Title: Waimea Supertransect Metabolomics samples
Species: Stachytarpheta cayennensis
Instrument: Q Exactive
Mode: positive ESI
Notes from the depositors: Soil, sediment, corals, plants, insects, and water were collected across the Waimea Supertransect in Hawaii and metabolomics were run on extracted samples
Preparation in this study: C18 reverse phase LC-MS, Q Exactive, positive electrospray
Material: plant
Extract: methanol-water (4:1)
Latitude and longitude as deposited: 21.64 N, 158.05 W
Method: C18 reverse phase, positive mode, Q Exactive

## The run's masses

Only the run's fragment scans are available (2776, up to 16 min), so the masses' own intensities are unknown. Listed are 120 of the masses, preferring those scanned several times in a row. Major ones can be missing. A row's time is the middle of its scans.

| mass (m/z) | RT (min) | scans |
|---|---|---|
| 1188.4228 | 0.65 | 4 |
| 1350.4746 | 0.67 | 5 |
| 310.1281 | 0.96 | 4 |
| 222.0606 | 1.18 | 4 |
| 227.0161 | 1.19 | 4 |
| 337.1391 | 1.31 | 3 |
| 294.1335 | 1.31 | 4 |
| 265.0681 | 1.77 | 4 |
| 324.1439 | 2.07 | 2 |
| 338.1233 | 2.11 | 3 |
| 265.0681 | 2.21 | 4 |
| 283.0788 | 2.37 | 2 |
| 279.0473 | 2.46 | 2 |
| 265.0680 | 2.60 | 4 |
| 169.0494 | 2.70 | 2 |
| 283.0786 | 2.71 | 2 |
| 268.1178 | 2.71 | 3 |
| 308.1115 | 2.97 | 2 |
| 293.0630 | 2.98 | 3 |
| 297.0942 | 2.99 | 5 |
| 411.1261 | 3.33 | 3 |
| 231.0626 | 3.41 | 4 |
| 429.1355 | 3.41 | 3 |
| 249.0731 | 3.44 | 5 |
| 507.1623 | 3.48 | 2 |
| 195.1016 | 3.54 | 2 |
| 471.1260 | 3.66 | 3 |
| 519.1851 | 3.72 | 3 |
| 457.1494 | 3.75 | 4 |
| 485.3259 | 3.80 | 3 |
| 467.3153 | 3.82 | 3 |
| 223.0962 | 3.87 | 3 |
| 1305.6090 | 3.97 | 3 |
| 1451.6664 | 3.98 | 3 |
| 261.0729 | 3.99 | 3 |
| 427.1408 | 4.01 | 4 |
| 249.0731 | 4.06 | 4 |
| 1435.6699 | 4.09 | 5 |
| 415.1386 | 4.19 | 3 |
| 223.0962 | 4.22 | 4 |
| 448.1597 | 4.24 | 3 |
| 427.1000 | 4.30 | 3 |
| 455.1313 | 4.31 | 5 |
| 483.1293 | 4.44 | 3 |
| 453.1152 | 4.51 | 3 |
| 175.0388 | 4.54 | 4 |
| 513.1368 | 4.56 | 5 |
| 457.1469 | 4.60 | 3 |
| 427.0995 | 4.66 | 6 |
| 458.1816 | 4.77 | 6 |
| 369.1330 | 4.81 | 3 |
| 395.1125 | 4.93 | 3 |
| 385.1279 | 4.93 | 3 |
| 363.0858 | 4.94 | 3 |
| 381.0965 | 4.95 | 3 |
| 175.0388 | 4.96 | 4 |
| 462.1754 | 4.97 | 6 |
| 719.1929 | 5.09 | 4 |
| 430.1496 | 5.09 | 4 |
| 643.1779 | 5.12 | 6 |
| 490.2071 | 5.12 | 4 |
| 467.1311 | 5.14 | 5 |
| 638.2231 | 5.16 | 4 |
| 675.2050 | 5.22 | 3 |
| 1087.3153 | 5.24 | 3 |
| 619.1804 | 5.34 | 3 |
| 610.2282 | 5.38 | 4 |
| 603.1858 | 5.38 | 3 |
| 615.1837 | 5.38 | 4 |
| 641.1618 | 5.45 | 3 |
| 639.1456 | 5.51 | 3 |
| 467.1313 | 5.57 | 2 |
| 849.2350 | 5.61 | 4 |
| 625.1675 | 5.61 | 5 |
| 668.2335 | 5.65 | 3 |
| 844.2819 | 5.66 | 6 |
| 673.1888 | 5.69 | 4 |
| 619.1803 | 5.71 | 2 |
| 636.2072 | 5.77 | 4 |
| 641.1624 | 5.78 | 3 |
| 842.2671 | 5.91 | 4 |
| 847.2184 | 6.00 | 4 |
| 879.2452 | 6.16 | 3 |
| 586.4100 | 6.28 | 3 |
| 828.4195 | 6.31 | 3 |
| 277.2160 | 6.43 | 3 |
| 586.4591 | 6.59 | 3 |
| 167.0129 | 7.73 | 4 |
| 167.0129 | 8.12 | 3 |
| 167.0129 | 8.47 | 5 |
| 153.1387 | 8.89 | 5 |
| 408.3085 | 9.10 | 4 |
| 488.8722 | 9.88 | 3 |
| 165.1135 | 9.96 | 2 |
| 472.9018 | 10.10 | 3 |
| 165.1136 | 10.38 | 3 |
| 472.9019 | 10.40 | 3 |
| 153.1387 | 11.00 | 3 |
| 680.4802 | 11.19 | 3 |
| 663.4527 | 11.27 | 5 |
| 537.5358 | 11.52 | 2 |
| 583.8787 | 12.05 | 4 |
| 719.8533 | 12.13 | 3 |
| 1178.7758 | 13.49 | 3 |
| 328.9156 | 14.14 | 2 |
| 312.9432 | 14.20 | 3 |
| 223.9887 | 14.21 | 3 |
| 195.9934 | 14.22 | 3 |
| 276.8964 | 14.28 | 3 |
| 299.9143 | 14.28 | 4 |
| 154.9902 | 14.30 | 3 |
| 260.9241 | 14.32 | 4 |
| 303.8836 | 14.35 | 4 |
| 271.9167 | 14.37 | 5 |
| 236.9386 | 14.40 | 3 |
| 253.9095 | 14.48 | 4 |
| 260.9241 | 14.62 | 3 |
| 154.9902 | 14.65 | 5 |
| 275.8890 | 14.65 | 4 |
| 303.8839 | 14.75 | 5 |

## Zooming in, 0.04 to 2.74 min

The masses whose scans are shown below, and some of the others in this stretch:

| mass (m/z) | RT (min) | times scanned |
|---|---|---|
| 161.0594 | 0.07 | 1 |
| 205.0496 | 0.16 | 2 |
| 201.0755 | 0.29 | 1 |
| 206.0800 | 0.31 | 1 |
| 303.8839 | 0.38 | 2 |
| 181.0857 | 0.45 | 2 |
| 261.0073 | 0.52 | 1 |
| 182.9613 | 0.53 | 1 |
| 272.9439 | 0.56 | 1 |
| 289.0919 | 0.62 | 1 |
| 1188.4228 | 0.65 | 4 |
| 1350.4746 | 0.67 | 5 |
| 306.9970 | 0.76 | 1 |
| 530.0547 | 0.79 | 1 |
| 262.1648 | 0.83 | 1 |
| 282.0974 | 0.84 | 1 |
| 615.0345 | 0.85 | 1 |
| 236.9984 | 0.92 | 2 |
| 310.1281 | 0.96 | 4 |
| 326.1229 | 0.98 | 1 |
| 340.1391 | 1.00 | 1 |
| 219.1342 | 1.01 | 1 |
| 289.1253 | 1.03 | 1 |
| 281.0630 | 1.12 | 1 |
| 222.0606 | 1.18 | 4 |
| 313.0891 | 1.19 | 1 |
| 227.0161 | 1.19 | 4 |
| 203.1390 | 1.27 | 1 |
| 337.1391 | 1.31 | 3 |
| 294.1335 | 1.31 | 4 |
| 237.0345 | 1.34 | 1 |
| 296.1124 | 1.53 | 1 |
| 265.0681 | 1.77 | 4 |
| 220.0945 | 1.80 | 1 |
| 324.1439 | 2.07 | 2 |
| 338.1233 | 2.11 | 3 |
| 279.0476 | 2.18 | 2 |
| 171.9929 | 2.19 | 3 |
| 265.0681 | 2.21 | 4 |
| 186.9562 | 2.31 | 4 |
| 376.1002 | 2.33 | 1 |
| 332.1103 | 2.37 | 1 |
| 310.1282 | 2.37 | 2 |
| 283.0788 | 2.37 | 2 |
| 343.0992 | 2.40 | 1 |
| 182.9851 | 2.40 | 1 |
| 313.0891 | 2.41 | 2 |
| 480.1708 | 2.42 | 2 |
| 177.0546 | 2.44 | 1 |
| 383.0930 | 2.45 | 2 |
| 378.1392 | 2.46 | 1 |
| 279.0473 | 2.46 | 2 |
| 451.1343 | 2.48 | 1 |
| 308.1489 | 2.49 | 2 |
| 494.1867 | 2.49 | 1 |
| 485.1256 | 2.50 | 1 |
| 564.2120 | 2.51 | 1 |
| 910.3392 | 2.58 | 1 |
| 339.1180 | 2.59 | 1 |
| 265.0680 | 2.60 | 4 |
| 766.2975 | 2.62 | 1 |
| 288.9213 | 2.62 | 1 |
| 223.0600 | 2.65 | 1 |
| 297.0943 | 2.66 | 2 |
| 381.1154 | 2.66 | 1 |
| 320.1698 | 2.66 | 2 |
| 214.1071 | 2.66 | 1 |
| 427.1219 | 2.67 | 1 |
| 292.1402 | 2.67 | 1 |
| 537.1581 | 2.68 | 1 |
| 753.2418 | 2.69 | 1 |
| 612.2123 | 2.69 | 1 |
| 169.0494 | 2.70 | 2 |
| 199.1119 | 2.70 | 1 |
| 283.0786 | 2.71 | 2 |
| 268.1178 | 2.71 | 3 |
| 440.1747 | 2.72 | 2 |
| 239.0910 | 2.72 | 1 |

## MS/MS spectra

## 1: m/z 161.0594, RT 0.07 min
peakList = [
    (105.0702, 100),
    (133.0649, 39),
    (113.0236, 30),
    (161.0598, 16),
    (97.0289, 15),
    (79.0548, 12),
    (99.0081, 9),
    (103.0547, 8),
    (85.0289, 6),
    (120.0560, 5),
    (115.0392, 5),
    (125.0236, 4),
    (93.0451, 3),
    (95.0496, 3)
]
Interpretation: Ion formula C10H9O2+; adduct and structure open. (p = 1.00).
Peaks:
  m/z 79.0548 C6H7+
  m/z 85.0289 C4H5O2+
  m/z 97.0289 C5H5O2+
  m/z 103.0547 C8H7+
  m/z 105.0702 C8H9+
  m/z 133.0649 C9H9O+
  m/z 161.0598 precursor

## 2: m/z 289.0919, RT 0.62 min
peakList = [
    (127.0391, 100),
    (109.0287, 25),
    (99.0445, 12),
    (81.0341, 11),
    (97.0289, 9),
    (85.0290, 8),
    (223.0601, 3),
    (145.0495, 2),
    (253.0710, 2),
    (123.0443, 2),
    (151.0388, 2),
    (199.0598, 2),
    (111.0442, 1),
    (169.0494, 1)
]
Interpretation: Ion formula C12H17O8+; adduct and structure open. (p = 1.00).
Peaks:
  m/z 81.0341 C5H5O+
  m/z 85.0290 C4H5O2+
  m/z 97.0289 C5H5O2+
  m/z 99.0445 C5H7O2+
  m/z 109.0287 C6H5O2+
  m/z 127.0391 C6H7O3+

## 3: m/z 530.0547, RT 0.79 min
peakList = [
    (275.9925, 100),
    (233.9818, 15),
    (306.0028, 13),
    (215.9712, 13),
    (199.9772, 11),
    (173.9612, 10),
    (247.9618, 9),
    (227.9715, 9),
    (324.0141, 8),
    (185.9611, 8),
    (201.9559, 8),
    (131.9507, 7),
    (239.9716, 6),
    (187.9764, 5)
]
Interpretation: Likely inorganic or metal-containing ion. (p = 0.65)

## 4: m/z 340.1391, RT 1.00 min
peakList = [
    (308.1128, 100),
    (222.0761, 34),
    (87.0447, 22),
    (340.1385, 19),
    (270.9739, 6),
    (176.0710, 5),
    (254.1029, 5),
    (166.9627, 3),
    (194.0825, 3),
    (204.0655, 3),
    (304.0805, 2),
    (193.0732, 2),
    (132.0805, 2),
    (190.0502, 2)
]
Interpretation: Ion formula C16H22NO7+; adduct and structure open. (p = 0.92).
Peaks:
  m/z 87.0447 C4H7O2+
  m/z 176.0710 C10H10NO2+
  m/z 222.0761 C11H12NO4+
  m/z 254.1029 C12H16NO5+
  m/z 308.1128 C15H18NO6+
  m/z 340.1385 precursor

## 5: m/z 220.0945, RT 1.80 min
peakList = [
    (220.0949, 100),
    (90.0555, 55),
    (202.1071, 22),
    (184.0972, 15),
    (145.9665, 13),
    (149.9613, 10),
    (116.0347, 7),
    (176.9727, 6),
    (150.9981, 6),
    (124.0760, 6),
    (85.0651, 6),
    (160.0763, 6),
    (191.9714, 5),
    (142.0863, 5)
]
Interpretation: Ion formula C10H15NNaO3+; adduct and structure open. Another ion of the same compound would help confirm this. (p = 0.96).
Peaks:
  m/z 85.0651 C5H9O+
  m/z 90.0555 C3H8NO2+
  m/z 116.0347 C4H6NO3+
  m/z 124.0760 C7H10NO+
  m/z 142.0863 C7H12NO2+
  m/z 160.0763 C10H10NO+
  m/z 184.0972 C9H14NO3+
  m/z 220.0949 precursor

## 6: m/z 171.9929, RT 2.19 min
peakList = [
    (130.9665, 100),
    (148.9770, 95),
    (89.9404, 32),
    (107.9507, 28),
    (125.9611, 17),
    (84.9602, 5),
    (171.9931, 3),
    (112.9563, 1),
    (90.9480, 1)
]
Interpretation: Likely inorganic or metal-containing ion. (p = 0.80)

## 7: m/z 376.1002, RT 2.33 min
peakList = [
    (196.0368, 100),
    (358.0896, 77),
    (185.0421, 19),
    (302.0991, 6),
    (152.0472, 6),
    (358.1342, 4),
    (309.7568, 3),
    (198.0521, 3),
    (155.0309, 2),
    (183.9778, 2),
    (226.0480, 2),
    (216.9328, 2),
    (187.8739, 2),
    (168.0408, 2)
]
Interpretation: Tentative composition C16H19NNaO8+. (p = 0.60).
Structure candidates for C16H19NO8 [M+Na]+, most likely first:
  0.16 O=C(O)C(O)c1cn(C2OC(CO)C(O)C(O)C2O)c2ccccc12 (in silico)
  0.84 none of these
Peaks:
  m/z 152.0472 C9H7NNa+
  m/z 185.0421 C6H10NaO5+
  m/z 196.0368 C10H7NNaO2+
  m/z 358.0896 C16H17NNaO7+

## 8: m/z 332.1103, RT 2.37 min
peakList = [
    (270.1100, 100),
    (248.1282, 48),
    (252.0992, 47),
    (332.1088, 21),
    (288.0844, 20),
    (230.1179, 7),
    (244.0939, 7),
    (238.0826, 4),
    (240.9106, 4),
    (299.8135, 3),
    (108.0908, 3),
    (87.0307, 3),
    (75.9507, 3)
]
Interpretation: Tentative composition C15H19NNaO6+. (p = 0.60).
Peaks:
  m/z 230.1179 C14H16NO2+
  m/z 248.1282 C14H18NO3+
  m/z 252.0992 C14H15NNaO2+
  m/z 270.1100 C14H17NNaO3+
  m/z 288.0844 C13H15NNaO5+
  m/z 332.1088 precursor

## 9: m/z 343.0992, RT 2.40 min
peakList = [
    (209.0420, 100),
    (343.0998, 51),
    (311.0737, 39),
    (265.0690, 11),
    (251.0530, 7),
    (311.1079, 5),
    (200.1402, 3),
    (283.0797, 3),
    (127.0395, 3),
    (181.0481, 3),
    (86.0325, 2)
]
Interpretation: C13H20NaO9+; most likely C13H20O9 as [M+Na]+. No structure assigned. (p = 0.79).
Structure candidates for C13H20O9 [M+Na]+, most likely first:
  0.07 COC1OC(CO)C(OC(C)=O)C(OC(C)=O)C1OC(C)=O
  0.05 COC1OC(COC(C)=O)C(O)C(OC(C)=O)C1OC(C)=O
  0.04 COC1(C(C)=O)OC(CO)C(O)C(O)C1(OC(C)=O)C(C)=O
  0.84 none of these
Peaks:
  m/z 209.0420 C8H10NaO5+
  m/z 251.0530 C10H12NaO6+
  m/z 265.0690 C11H14NaO6+
  m/z 311.0737 C12H16NaO8+
  m/z 343.0998 precursor

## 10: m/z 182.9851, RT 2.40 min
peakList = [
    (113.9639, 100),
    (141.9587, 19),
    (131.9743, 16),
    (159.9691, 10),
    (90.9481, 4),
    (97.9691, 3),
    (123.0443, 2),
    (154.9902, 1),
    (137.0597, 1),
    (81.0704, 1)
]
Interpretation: Likely inorganic or metal-containing ion. (p = 0.80)

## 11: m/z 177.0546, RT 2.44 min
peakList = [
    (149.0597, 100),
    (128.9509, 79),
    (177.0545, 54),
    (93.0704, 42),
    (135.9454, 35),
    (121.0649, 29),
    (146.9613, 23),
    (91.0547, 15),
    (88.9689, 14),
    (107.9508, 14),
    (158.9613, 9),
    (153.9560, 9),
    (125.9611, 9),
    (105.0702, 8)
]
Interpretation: Tentative composition C10H9O3+. (p = 0.72).
Peaks:
  m/z 91.0547 C7H7+
  m/z 93.0704 C7H9+
  m/z 105.0702 C8H9+
  m/z 121.0649 C8H9O+
  m/z 149.0597 C9H9O2+
  m/z 177.0545 precursor

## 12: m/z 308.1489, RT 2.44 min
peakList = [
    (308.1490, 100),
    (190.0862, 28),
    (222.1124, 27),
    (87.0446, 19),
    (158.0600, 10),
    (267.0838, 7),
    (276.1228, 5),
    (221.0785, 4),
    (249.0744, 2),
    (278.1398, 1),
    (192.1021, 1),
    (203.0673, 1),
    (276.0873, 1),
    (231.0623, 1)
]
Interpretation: Ion formula C16H22NO5+; adduct and structure open. This scan alone may not settle the call. (p = 0.97).
Peaks:
  m/z 87.0446 C4H7O2+
  m/z 158.0600 C10H8NO+
  m/z 190.0862 C11H12NO2+
  m/z 192.1021 C11H14NO2+
  m/z 222.1124 C12H16NO3+
  m/z 276.1228 C15H18NO4+
  m/z 278.1398 C15H20NO4+
  m/z 308.1490 precursor

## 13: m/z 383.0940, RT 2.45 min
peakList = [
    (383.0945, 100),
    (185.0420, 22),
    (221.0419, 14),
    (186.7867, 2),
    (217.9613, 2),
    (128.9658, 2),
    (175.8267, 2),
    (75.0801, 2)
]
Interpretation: C15H20NaO10+; most likely C15H20O10 as [M+Na]+. No structure assigned. This scan alone may not settle the call. (p = 0.92).
Structure candidates for C15H20O10 [M+Na]+, most likely first:
  0.07 Benzoic acid + 1O, 2MeO, O-Hex, COc1cc(C(=O)OC2OC(CO)C(O)C(O)C2O)cc(OC)c1O
  0.06 Glucosyringic acid, COc1cc(C(=O)O)cc(OC)c1OC1OC(CO)C(O)C(O)C1O
  0.05 COc1cc(C(=O)OC2OC(CO)C(O)C(O)C2O)cc(O)c1OC
  0.82 none of these
Peaks:
  m/z 75.0801 C4H11O+
  m/z 185.0420 C6H10NaO5+
  m/z 221.0419 C9H10NaO5+
  m/z 383.0945 precursor

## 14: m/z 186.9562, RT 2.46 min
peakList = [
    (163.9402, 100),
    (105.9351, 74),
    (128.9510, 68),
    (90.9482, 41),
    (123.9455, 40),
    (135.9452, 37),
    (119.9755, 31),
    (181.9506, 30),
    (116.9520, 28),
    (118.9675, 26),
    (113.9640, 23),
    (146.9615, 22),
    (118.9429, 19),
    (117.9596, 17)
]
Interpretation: Likely inorganic or metal-containing ion. (p = 0.80)

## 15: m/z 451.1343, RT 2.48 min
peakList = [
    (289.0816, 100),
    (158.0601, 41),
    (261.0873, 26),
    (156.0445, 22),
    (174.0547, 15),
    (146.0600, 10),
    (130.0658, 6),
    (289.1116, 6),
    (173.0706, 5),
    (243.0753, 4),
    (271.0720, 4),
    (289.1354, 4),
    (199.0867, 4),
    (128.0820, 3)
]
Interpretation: C20H23N2O10+; most likely C20H22N2O10 as [M+H]+. No structure assigned. (p = 0.85).
Structure candidates, most likely first:
  0.04 O=C(CC(NC(=O)c1cnc2ccccc2c1)C(=O)O)OC1OC(CO)C(O)C(O)C1O as [M+H]+ (in silico)
  0.04 O=C(O)CC(NC(=O)CC1C(=O)N(C2OC(CO)C(O)C(O)C2O)c2ccccc21)C(=O)O as [M+H-H2O]+
  0.03 O=C(O)CC(NC(=O)c1cnc2ccccc2c1)C(=O)OC1OC(CO)C(O)C(O)C1O as [M+H]+ (in silico)
  0.89 none of these
Peaks:
  m/z 130.0658 C9H8N+
  m/z 146.0600 C9H8NO+
  m/z 156.0445 C10H6NO+
  m/z 158.0601 C10H8NO+
  m/z 173.0706 C10H9N2O+
  m/z 174.0547 C10H8NO2+
  m/z 261.0873 C13H13N2O4+
  m/z 289.0816 C14H13N2O5+

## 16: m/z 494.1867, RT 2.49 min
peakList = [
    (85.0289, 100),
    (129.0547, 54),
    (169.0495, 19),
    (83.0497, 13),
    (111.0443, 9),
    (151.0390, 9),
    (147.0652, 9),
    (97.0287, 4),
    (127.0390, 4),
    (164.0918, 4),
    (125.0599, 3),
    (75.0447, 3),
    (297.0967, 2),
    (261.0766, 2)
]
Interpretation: Tentatively COc1cc(C(=O)O)ccc1OC1OC(CO)C(O)C(O)C1OC1OC(C)C(O)C(O)C1O or a related isomer (C20H28O13, [M+NH4]+). (p = 0.53). Class: Tannins.
Peaks:
  m/z 83.0497 C5H7O+
  m/z 85.0289 C4H5O2+
  m/z 97.0287 C5H5O2+
  m/z 111.0443 C6H7O2+
  m/z 129.0547 C6H9O3+
  m/z 147.0652 C6H11O4+
  m/z 151.0390 C8H7O3+
  m/z 169.0495 C8H9O4+

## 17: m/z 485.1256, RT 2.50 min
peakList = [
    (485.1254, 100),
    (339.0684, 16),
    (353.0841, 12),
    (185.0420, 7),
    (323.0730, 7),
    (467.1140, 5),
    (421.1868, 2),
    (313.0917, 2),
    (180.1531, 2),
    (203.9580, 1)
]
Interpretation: Tentative composition C19H26NaO13+. This scan alone may not settle the call. (p = 0.70).
Peaks:
  m/z 185.0420 C6H10NaO5+
  m/z 313.0917 C14H17O8+
  m/z 339.0684 C13H16NaO9+
  m/z 353.0841 C14H18NaO9+
  m/z 485.1254 precursor

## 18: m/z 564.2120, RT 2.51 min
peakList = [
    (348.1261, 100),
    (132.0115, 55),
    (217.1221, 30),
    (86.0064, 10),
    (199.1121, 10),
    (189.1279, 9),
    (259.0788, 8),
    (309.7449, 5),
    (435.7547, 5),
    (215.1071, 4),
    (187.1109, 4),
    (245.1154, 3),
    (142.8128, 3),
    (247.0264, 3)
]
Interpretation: Unknown.

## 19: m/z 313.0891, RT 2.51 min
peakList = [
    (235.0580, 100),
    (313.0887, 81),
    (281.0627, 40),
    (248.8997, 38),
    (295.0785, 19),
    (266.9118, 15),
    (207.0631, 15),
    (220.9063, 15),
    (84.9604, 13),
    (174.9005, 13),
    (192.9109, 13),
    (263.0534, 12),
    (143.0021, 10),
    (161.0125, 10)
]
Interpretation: Mass differences fit H2O to 295.0785, CH4O to 281.0627.

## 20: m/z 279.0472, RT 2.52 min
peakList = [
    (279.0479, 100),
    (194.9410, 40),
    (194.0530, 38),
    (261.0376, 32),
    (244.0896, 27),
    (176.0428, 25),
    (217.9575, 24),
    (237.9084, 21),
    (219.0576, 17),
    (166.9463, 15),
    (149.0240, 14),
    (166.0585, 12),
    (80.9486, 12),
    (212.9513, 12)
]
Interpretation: Ion formula C11H12NaO7+; adduct and structure open. This scan alone may not settle the call.

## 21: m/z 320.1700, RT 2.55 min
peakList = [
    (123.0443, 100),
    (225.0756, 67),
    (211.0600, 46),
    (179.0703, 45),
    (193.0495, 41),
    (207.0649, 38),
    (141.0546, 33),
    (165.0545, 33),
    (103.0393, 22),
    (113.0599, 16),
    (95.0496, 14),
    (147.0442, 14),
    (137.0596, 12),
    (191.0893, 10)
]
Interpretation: C14H26NO7+; most likely C14H22O7 as [M+NH4]+. No structure assigned. (p = 0.78).
Peaks:
  m/z 95.0496 C6H7O+
  m/z 103.0393 C4H7O3+
  m/z 113.0599 C6H9O2+
  m/z 123.0443 C7H7O2+
  m/z 137.0596 C8H9O2+
  m/z 141.0546 C7H9O3+
  m/z 147.0442 C9H7O2+
  m/z 165.0545 C9H9O3+
  m/z 207.0649 C11H11O4+
  m/z 225.0756 C11H13O5+

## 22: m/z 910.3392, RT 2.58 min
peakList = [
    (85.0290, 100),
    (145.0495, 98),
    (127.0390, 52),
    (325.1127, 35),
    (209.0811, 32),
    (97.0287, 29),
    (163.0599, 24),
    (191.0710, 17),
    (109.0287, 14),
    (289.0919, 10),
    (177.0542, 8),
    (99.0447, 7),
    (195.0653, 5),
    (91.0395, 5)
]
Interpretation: C35H60NO26+; most likely C35H56O26 as [M+NH4]+. No structure assigned. (p = 0.73).
Peaks:
  m/z 85.0290 C4H5O2+
  m/z 91.0395 C3H7O3+
  m/z 97.0287 C5H5O2+
  m/z 99.0447 C5H7O2+
  m/z 109.0287 C6H5O2+
  m/z 127.0390 C6H7O3+
  m/z 145.0495 C6H9O4+
  m/z 163.0599 C6H11O5+
  m/z 177.0542 C10H9O3+
  m/z 191.0710 C11H11O3+
  m/z 195.0653 C10H11O4+
  m/z 209.0811 C11H13O4+
  m/z 289.0919 C12H17O8+
  m/z 325.1127 C12H21O10+

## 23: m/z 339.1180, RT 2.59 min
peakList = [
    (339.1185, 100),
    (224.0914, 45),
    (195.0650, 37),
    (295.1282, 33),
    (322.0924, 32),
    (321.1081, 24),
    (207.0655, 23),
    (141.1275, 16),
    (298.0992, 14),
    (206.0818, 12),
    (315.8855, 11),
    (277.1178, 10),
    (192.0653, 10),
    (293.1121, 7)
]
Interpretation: Ion formula C15H19N2O7+; adduct and structure open. (p = 0.95).
Peaks:
  m/z 192.0653 C10H10NO3+
  m/z 195.0650 C10H11O4+
  m/z 206.0818 C11H12NO3+
  m/z 207.0655 C11H11O4+
  m/z 224.0914 C11H14NO4+
  m/z 321.1081 C15H17N2O6+
  m/z 322.0924 C15H16NO7+
  m/z 339.1185 precursor

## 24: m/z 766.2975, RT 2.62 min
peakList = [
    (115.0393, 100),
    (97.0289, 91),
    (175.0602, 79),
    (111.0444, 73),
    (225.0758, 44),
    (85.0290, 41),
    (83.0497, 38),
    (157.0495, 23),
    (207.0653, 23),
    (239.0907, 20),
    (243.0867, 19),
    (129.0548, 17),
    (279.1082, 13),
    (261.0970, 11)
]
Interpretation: C29H52NO22+; most likely C29H48O22 as [M+NH4]+. No structure assigned. (p = 0.73).
Peaks:
  m/z 83.0497 C5H7O+
  m/z 85.0290 C4H5O2+
  m/z 97.0289 C5H5O2+
  m/z 111.0444 C6H7O2+
  m/z 115.0393 C5H7O3+
  m/z 129.0548 C6H9O3+
  m/z 157.0495 C7H9O4+
  m/z 175.0602 C7H11O5+
  m/z 207.0653 C11H11O4+
  m/z 225.0758 C11H13O5+
  m/z 243.0867 C11H15O6+
  m/z 261.0970 C11H17O7+
  m/z 279.1082 C11H19O8+

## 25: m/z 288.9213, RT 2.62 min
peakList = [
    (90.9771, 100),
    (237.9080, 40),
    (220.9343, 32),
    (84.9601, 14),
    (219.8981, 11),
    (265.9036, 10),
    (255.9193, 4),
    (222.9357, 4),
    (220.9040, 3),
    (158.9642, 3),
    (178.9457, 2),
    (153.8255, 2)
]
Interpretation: Likely inorganic or metal-containing ion. (p = 0.80)

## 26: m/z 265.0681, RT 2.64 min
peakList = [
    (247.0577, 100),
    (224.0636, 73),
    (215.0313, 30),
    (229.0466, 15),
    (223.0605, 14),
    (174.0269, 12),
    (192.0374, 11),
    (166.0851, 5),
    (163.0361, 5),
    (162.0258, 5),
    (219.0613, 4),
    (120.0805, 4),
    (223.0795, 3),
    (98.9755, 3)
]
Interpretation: Mass differences fit H2O to 247.0577, 2 H2O to 229.0466.

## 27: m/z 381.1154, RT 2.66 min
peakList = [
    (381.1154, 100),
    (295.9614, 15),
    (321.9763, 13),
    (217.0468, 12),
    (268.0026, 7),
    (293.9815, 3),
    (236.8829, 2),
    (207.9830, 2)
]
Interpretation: Tentative composition C16H22NaO9+. This scan alone may not settle the call.

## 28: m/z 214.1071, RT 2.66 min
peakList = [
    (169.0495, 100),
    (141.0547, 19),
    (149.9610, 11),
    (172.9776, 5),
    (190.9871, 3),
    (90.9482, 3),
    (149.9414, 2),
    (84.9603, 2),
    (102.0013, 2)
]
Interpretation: Tentative composition C10H16NO4+. (p = 0.80).
Peaks:
  m/z 141.0547 C7H9O3+
  m/z 169.0495 C8H9O4+

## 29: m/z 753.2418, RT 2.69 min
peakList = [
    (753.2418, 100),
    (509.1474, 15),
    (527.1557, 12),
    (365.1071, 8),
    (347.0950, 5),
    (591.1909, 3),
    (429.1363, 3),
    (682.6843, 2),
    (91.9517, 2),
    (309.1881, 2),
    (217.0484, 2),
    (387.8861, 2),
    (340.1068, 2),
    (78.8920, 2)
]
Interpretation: C29H46NaO21+; most likely C29H46O21 as [M+Na]+. No structure assigned. (p = 0.95).
Peaks:
  m/z 217.0484 C10H10NaO4+
  m/z 347.0950 C12H20NaO10+
  m/z 365.1071 C12H22NaO11+
  m/z 429.1363 C17H26NaO11+
  m/z 509.1474 C18H30NaO15+
  m/z 591.1909 C23H36NaO16+
  m/z 753.2418 precursor

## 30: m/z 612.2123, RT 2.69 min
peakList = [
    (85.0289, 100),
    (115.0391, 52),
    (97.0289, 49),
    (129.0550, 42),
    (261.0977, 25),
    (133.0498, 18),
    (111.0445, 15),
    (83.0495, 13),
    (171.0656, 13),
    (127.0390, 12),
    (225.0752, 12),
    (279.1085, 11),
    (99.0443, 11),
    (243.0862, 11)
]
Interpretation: C24H38NO17+; most likely C24H34O17 as [M+NH4]+. No structure assigned. (p = 0.99).
Peaks:
  m/z 83.0495 C5H7O+
  m/z 85.0289 C4H5O2+
  m/z 97.0289 C5H5O2+
  m/z 99.0443 C5H7O2+
  m/z 111.0445 C6H7O2+
  m/z 115.0391 C5H7O3+
  m/z 127.0390 C6H7O3+
  m/z 129.0550 C6H9O3+
  m/z 133.0498 C5H9O4+
  m/z 171.0656 C8H11O4+
  m/z 225.0752 C11H13O5+
  m/z 243.0862 C11H15O6+
  m/z 261.0977 C11H17O7+
  m/z 279.1085 C11H19O8+

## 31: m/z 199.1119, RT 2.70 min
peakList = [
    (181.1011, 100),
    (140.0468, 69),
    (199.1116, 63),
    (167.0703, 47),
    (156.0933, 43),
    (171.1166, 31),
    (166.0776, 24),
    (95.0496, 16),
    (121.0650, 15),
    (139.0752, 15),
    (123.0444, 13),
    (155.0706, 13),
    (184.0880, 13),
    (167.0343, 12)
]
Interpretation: Ion formula C14H15O+; adduct and structure open. (p = 1.00).
Peaks:
  m/z 95.0496 C6H7O+
  m/z 121.0650 C8H9O+
  m/z 156.0933 C12H12+•
  m/z 166.0776 C13H10+•
  m/z 171.1166 C13H15+
  m/z 181.1011 C14H13+
  m/z 184.0880 C13H12O+•
  m/z 199.1116 precursor

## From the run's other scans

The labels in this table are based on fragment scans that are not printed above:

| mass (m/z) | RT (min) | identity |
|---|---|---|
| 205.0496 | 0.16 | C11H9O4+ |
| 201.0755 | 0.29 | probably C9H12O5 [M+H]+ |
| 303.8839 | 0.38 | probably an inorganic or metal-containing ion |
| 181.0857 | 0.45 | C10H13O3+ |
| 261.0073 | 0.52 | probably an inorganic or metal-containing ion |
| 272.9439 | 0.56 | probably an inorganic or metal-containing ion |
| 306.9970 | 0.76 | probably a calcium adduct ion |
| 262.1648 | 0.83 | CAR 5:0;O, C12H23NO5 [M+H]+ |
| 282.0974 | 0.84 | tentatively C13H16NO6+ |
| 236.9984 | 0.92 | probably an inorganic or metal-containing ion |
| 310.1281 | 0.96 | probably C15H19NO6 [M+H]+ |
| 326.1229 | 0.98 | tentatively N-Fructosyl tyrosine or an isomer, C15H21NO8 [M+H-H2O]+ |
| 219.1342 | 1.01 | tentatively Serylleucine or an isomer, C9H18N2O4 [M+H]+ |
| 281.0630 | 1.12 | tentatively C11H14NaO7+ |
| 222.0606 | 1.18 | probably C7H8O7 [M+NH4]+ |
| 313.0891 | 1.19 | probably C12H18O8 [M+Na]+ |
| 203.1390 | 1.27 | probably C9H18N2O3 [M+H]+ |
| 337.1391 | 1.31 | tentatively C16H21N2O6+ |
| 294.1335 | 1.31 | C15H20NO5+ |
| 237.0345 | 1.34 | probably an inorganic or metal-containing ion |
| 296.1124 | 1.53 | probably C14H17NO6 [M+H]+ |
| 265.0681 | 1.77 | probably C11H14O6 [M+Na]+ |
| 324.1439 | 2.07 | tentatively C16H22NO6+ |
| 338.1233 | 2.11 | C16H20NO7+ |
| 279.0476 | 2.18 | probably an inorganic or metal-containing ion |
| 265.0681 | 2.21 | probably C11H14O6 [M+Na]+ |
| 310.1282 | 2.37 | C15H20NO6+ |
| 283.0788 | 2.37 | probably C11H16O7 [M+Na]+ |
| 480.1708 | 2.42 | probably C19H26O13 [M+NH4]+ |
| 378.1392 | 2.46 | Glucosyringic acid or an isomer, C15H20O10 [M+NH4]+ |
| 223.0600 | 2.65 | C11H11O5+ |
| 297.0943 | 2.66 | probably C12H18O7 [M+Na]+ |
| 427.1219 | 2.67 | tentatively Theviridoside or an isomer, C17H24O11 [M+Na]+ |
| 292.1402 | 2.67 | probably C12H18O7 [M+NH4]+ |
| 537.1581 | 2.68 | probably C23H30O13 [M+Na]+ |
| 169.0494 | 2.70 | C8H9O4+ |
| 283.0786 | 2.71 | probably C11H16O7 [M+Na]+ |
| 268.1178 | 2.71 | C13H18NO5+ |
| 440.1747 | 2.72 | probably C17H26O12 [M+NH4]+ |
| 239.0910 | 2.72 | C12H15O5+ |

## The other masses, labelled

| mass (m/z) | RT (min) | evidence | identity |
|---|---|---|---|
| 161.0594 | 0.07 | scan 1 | C10H9O2+ |
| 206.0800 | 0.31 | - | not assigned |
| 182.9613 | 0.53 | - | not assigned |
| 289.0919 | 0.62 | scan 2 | C12H17O8+ |
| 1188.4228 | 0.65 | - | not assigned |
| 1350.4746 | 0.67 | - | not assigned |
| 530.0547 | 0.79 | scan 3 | probably an inorganic or metal-containing ion |
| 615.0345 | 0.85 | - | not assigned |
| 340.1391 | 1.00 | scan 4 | C16H22NO7+ |
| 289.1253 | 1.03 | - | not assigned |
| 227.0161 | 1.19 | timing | probably [M+Na]+ of the molecule that gives 222.0606 (C7H8O7) |
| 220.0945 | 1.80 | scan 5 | probably C10H15NNaO3+ |
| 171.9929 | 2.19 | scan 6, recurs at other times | probably an inorganic or metal-containing ion (perhaps background, or a peak's tail) |
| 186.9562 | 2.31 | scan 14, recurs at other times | probably an inorganic or metal-containing ion (perhaps background, or a peak's tail) |
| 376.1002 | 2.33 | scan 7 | tentatively C16H19NNaO8+ |
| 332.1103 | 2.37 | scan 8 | tentatively C15H19NNaO6+ |
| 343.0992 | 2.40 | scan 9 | probably C13H20O9 [M+Na]+ |
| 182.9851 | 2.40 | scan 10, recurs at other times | probably an inorganic or metal-containing ion (perhaps background, or a peak's tail) |
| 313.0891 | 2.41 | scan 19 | not assigned |
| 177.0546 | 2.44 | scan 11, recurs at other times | tentatively C10H9O3+ (perhaps background, or a peak's tail) |
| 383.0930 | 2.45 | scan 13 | probably C15H20O10 [M+Na]+ |
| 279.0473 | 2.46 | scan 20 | probably C11H12NaO7+ |
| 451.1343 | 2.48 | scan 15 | probably C20H22N2O10 [M+H]+ |
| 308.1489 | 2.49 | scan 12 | probably C16H22NO5+ |
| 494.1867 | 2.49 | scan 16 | tentatively COc1cc(C(=O)O)ccc1OC1OC(CO)C(O)C(O)C1OC1OC(C)C(O)C(O)C1O or an isomer, C20H28O13 [M+NH4]+ |
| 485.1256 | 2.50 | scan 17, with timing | probably [M+Na]+ of the molecule that gives 480.1708 (C19H26O13) |
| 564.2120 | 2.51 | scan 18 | not assigned |
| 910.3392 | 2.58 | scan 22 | probably C35H56O26 [M+NH4]+ |
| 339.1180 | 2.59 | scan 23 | C15H19N2O7+ |
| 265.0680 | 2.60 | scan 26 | not assigned |
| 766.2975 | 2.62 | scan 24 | probably C29H48O22 [M+NH4]+ |
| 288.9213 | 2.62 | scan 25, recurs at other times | probably an inorganic or metal-containing ion (perhaps background, or a peak's tail) |
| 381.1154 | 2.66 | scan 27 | tentatively C16H22NaO9+ |
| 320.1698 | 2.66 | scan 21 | probably C14H22O7 [M+NH4]+ |
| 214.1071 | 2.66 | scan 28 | tentatively C10H16NO4+ |
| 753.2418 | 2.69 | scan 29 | probably C29H46O21 [M+Na]+ |
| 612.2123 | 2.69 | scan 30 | probably C24H34O17 [M+NH4]+ |
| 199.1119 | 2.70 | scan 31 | C14H15O+ |

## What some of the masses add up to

- At 1.18 min, 2 masses probably come from one molecule, C7H8O7: 222.0606 [M+NH4]+ and 227.0161 [M+Na]+.
- At 2.42 min, 2 masses probably come from one molecule, C19H26O13: 480.1708 [M+NH4]+ and 485.1256 [M+Na]+.